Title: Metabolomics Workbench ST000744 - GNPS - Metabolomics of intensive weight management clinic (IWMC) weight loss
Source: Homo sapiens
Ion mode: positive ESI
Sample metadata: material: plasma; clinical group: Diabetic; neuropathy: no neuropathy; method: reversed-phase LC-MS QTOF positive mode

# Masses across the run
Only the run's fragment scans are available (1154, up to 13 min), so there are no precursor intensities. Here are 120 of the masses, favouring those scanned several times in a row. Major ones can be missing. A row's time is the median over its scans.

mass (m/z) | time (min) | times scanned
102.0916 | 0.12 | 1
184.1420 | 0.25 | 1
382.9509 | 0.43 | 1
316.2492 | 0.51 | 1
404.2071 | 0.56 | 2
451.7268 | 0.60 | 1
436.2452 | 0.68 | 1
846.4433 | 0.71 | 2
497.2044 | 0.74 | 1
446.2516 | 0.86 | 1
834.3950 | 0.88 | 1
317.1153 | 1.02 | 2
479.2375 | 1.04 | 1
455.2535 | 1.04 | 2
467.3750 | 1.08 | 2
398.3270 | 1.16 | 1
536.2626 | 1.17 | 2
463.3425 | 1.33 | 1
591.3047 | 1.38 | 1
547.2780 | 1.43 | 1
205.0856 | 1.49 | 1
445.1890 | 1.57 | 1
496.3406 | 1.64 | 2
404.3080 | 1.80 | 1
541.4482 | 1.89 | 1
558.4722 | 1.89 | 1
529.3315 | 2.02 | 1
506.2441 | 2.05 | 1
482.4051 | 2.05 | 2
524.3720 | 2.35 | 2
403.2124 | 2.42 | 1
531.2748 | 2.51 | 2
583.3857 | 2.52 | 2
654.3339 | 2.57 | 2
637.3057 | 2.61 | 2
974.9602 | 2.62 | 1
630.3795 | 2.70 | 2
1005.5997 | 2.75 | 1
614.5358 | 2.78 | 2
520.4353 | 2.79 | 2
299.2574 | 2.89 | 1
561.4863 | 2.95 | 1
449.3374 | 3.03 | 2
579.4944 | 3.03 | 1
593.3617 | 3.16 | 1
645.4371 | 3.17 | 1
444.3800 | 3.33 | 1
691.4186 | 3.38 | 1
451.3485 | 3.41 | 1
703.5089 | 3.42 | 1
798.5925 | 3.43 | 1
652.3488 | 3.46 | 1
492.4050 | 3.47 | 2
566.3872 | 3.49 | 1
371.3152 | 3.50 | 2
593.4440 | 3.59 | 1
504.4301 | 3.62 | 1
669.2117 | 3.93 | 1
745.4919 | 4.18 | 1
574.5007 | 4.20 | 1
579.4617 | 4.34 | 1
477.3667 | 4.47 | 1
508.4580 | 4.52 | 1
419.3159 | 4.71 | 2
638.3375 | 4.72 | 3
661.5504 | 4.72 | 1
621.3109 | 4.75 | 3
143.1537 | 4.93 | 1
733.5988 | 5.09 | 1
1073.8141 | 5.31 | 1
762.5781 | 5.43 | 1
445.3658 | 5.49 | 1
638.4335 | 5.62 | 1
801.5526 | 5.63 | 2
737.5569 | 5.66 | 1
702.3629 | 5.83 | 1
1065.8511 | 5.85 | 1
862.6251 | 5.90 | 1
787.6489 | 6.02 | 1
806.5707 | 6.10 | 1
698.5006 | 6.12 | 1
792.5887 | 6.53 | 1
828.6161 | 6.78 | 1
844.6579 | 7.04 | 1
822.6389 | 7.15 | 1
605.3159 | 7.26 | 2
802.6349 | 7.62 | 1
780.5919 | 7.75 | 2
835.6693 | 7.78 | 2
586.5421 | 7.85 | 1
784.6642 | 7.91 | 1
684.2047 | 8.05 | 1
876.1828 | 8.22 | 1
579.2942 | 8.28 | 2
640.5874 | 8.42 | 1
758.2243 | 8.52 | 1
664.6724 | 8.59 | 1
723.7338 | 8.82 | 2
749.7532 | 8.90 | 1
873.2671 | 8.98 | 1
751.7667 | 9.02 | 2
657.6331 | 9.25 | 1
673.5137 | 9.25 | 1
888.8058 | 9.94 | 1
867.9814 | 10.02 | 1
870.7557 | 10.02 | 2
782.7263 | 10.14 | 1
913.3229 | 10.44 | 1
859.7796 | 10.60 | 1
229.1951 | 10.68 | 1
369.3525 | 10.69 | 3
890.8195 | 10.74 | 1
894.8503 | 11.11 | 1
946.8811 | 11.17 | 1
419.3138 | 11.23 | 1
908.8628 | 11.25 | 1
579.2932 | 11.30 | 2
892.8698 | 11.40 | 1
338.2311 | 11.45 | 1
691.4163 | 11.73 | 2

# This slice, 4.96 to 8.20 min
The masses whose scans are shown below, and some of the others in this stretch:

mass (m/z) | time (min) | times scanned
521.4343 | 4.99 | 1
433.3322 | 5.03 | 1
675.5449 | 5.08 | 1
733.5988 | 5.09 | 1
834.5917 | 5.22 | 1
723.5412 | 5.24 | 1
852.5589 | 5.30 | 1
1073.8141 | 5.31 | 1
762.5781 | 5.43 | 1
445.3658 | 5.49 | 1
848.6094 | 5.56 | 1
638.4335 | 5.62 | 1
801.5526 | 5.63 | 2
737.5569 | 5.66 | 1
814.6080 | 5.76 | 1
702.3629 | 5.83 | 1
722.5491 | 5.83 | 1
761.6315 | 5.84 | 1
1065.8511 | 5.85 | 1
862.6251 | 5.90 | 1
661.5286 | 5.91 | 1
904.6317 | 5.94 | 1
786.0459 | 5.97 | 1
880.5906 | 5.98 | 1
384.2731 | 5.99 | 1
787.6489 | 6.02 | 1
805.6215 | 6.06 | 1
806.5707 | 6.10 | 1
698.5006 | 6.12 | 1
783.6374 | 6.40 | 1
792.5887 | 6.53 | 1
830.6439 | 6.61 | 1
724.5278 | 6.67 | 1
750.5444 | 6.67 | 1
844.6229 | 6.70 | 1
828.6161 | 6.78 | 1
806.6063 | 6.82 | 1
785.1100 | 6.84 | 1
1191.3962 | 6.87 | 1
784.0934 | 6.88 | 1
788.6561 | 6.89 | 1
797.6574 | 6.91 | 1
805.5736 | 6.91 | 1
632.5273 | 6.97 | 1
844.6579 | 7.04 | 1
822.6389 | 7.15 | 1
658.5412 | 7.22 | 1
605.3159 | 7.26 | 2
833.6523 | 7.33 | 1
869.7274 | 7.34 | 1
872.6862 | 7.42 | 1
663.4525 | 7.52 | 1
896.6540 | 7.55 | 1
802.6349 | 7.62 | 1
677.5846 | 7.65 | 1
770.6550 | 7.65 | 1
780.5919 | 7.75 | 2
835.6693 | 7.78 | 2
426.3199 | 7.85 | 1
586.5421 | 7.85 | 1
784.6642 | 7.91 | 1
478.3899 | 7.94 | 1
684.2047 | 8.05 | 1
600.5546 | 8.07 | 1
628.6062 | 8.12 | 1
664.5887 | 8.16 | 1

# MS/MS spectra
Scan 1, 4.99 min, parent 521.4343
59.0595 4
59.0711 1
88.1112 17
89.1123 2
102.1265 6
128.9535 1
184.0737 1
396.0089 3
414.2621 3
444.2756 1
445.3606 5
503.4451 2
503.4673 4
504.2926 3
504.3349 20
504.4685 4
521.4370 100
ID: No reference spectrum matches. No formula scored well. By mass alone: 102.1265 C6H16N+, 88.1112 C5H14N+, 59.0595 C2H7N2+.

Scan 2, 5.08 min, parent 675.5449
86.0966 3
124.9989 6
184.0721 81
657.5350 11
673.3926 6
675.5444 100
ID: Fragments are those of a sphingomyelin. Mass fits SM 32:1;O2, C37H75N2O6P, as [M+H]+. Only the total of carbons and double bonds is known.
Fragment ions:
184.0721 = C5H15NO4P+
657.5350 = C37H74N2O5P+
675.5444 = precursor

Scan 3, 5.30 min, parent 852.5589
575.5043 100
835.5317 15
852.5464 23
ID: The ion is C43H83NO13P+. (p = 0.97). Class: Glycerophospholipids.
Fragment ions:
835.5317 = C43H80O13P+

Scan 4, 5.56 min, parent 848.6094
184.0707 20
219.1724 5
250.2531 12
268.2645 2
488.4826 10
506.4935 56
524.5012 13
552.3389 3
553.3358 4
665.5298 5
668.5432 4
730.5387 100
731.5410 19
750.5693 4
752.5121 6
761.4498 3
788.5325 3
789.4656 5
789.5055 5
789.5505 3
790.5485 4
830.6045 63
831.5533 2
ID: C45H86NO13+; most likely C45H85NO13 as [M+H]+. No structure assigned. (p = 0.91). Class: Sphingolipids.
Fragment ions:
219.1724 = C15H23O+
250.2531 = C17H32N+
488.4826 = C33H62NO+
506.4935 = C33H64NO2+
524.5012 = C33H66NO3+
665.5298 = C40H73O7+
668.5432 = C39H74NO7+
730.5387 = C44H74O8+•
752.5121 = C38H74NO13+

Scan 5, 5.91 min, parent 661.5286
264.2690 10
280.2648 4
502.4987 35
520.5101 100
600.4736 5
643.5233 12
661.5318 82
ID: Formula only (level 4): C36H73N2O6P, [M+H]+.
Fragment ions:
264.2690 = C18H34N+
502.4987 = C34H64NO+
520.5101 = C34H66NO2+
600.4736 = C34H67NO5P+
661.5318 = precursor

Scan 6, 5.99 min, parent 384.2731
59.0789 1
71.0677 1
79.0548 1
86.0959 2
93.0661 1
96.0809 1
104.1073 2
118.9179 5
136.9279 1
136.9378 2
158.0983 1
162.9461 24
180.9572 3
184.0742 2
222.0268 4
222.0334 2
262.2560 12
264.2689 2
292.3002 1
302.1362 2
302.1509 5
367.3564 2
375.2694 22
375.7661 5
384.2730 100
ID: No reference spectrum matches. No formula scored well. By mass alone: 104.1073 C5H14NO+, 86.0959 C5H12N+.

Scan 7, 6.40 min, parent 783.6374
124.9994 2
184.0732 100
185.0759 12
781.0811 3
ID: C45H88N2O6P+; most likely C45H87N2O6P as [M+H]+. No structure assigned. (p = 0.95). Class: Sphingolipids.
Fragment ions:
184.0732 = C5H15NO4P+

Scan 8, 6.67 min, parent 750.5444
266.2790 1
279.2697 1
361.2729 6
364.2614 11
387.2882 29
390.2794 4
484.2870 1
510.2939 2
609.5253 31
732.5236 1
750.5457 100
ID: C43H77NO7P+; most likely C43H76NO7P as [M+H]+. No structure assigned. (p = 0.99). Class: Glycerophospholipids.
Fragment ions:
361.2729 = C23H37O3+
387.2882 = C25H39O3+
390.2794 = C27H36NO+
510.2939 = C27H45NO6P+
609.5253 = C41H69O3+
750.5457 = precursor

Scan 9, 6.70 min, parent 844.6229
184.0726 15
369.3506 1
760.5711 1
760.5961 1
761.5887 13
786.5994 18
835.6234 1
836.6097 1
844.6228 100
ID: Level 3: PC O-42:8 | C50H86NO7P | [M+H]+. Sum composition; the individual chains are not resolved.
Fragment ions:
184.0726 = C5H15NO4P+
369.3506 = C27H45+
760.5961 = C46H83NO5P+
844.6228 = precursor

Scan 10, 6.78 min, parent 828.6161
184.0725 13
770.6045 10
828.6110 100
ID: Tentative composition C44H88NNaO9P+. Another ion of the same compound would help confirm this. (p = 0.76)

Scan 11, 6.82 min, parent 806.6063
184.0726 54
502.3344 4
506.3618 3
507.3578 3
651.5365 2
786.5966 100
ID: Level 4: C47H85NO7P+.
Fragment ions:
184.0726 = C5H15NO4P+

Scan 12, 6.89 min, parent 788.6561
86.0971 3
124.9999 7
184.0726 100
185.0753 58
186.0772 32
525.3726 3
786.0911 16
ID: Level 3: PC O-37:1 | C45H90NO7P | [M+H]+. Sum composition; the individual chains are not resolved.
Fragment ions:
124.9999 = C2H6O4P+
184.0726 = C5H15NO4P+

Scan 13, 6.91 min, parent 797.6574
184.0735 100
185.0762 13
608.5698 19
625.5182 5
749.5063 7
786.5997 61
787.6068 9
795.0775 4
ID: The ion is C46H90N2O6P+. (p = 0.97). Class: Sphingolipids.
Fragment ions:
184.0735 = C5H15NO4P+

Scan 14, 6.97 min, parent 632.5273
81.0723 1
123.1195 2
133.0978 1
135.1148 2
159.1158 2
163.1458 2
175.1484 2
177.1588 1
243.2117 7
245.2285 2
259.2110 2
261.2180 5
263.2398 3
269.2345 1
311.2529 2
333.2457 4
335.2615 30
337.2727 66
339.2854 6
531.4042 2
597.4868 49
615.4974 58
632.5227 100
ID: The ion is C39H70NO5+. (p = 1.00). Class: Glycerolipids.
Fragment ions:
243.2117 = C18H27+
335.2615 = C24H33N+•
337.2727 = C21H37O3+
597.4868 = C39H65O4+
615.4974 = C39H67O5+
632.5227 = precursor

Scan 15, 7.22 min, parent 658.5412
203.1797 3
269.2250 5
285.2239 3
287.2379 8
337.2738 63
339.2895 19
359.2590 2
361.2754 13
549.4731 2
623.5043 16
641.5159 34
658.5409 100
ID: The ion is C41H72NO5+. (p = 1.00). Class: Glycerolipids.
Fragment ions:
203.1797 = C15H23+
269.2250 = C20H29+
287.2379 = C20H31O+
337.2738 = C21H37O3+
339.2895 = C21H39O3+
361.2754 = C26H35N+•
623.5043 = C41H67O4+
641.5159 = C41H69O5+
658.5409 = precursor

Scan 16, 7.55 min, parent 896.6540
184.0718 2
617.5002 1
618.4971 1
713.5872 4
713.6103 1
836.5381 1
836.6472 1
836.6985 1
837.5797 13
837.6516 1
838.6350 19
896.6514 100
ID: The ion is C52H92NNaO7P+.

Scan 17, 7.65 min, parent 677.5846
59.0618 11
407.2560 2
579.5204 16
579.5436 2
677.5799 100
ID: The ion is C41H77N2O5+. Another ion of the same compound would help confirm this. (p = 0.93).
Fragment ions:
579.5436 = C36H71N2O3+
677.5799 = precursor

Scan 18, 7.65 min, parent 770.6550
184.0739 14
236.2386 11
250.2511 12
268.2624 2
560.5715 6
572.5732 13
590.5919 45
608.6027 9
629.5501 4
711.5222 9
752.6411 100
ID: Likely the lipid HexCer 39:1;O2 (C45H87NO8, [M+H]+). (p = 0.90).
Fragment ions:
250.2511 = C17H32N+
560.5715 = C38H74NO+
572.5732 = C39H74NO+
752.6411 = C45H86NO7+

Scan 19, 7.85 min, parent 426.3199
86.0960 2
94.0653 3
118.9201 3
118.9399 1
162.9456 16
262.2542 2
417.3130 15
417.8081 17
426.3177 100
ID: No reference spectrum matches. No formula scored well. By mass alone: 94.0653 C6H8N+, 86.0960 C5H12N+.

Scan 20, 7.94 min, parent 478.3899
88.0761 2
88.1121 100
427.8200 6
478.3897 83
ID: The ion is C29H52NO4+. (p = 0.97).
Fragment ions:
88.1121 = C5H14N+
478.3897 = precursor

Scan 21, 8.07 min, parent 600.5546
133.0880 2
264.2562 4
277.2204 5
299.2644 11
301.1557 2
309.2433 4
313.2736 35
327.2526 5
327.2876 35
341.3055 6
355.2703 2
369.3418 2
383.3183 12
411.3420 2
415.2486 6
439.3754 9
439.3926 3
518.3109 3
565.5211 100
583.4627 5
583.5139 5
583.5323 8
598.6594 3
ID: diacylglycerol; DG 16:0_17:0; C36H70O5; [M+NH4]+.
Fragment ions:
313.2736 = C19H37O3+
327.2526 = C19H35O4+
327.2876 = C20H39O3+
341.3055 = C21H41O3+
565.5211 = C36H69O4+

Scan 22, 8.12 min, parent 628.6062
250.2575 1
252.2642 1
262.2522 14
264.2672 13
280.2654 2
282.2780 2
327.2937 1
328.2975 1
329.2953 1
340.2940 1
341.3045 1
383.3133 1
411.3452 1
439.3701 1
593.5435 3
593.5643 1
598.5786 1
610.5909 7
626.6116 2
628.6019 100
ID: The ion is C42H78NO2+. (p = 0.99).
Fragment ions:
262.2522 = C18H32N+
264.2672 = C18H34N+
282.2780 = C18H36NO+
328.2975 = C23H38N+
593.5643 = C42H73O+
610.5909 = C42H76NO+
628.6019 = precursor

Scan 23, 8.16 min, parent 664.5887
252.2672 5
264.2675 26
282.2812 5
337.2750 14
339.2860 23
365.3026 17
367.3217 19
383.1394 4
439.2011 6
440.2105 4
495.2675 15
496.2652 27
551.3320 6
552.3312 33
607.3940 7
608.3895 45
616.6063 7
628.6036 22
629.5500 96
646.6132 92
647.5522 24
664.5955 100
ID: The ion is best explained as C41H78NO5+.
Fragment ions:
252.2672 = C17H34N+
264.2675 = C18H34N+
365.3026 = C23H41O3+
367.3217 = C23H43O3+
629.5500 = C41H73O4+

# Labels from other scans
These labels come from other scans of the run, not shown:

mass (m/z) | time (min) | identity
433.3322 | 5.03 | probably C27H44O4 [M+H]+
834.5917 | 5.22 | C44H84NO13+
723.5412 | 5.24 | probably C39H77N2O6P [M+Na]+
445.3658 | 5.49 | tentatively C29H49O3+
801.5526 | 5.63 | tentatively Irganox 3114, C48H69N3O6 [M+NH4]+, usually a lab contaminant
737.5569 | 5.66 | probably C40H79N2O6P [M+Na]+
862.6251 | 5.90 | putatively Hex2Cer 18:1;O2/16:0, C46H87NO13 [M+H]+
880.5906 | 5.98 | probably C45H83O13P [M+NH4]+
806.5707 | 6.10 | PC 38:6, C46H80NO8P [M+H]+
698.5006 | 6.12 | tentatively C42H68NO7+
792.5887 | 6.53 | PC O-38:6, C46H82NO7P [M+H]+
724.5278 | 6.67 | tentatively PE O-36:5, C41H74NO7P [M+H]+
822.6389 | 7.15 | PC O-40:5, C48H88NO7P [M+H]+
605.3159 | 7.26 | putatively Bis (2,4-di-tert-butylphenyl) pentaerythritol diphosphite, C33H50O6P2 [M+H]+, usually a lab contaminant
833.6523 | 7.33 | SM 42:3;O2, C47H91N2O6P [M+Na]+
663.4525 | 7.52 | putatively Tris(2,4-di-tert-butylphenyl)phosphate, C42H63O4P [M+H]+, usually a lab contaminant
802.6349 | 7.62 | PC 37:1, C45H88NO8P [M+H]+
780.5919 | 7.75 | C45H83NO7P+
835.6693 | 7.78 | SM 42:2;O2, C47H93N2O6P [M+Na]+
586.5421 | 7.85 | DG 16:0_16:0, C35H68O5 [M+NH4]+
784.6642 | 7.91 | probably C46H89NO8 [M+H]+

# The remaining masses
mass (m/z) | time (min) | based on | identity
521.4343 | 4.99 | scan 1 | unassigned
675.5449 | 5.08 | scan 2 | SM 32:1;O2, C37H75N2O6P [M+H]+
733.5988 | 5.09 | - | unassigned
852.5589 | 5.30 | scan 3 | C43H83NO13P+
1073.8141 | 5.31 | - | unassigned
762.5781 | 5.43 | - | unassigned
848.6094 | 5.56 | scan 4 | probably C45H85NO13 [M+H]+
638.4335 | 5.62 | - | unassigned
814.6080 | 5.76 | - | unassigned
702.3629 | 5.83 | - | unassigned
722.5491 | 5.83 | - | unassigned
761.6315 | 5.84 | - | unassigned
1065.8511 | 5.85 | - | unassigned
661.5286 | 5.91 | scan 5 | probably C36H73N2O6P [M+H]+
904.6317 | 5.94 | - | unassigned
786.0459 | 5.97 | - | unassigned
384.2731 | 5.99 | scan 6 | unassigned
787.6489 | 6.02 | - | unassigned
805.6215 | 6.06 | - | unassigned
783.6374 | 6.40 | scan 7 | probably C45H87N2O6P [M+H]+
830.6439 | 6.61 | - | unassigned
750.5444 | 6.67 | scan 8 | probably C43H76NO7P [M+H]+
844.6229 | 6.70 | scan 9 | PC O-42:8, C50H86NO7P [M+H]+
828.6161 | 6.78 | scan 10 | tentatively C44H88NNaO9P+
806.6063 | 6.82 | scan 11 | C47H85NO7P+
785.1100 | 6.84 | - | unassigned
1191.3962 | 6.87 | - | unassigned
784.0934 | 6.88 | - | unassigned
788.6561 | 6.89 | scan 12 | PC O-37:1, C45H90NO7P [M+H]+
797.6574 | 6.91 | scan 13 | C46H90N2O6P+
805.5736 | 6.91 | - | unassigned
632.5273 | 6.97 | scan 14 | C39H70NO5+
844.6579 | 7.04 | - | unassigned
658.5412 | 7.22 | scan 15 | C41H72NO5+
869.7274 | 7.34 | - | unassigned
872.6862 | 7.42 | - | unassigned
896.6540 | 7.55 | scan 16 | probably C52H92NNaO7P+
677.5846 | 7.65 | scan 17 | probably C41H77N2O5+
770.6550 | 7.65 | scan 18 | likely HexCer 39:1;O2, C45H87NO8 [M+H]+
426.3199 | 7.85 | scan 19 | unassigned
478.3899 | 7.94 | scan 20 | C29H52NO4+
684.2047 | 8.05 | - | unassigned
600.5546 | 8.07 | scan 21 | DG 16:0_17:0, C36H70O5 [M+NH4]+
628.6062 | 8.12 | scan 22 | C42H78NO2+
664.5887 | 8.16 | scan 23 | C41H78NO5+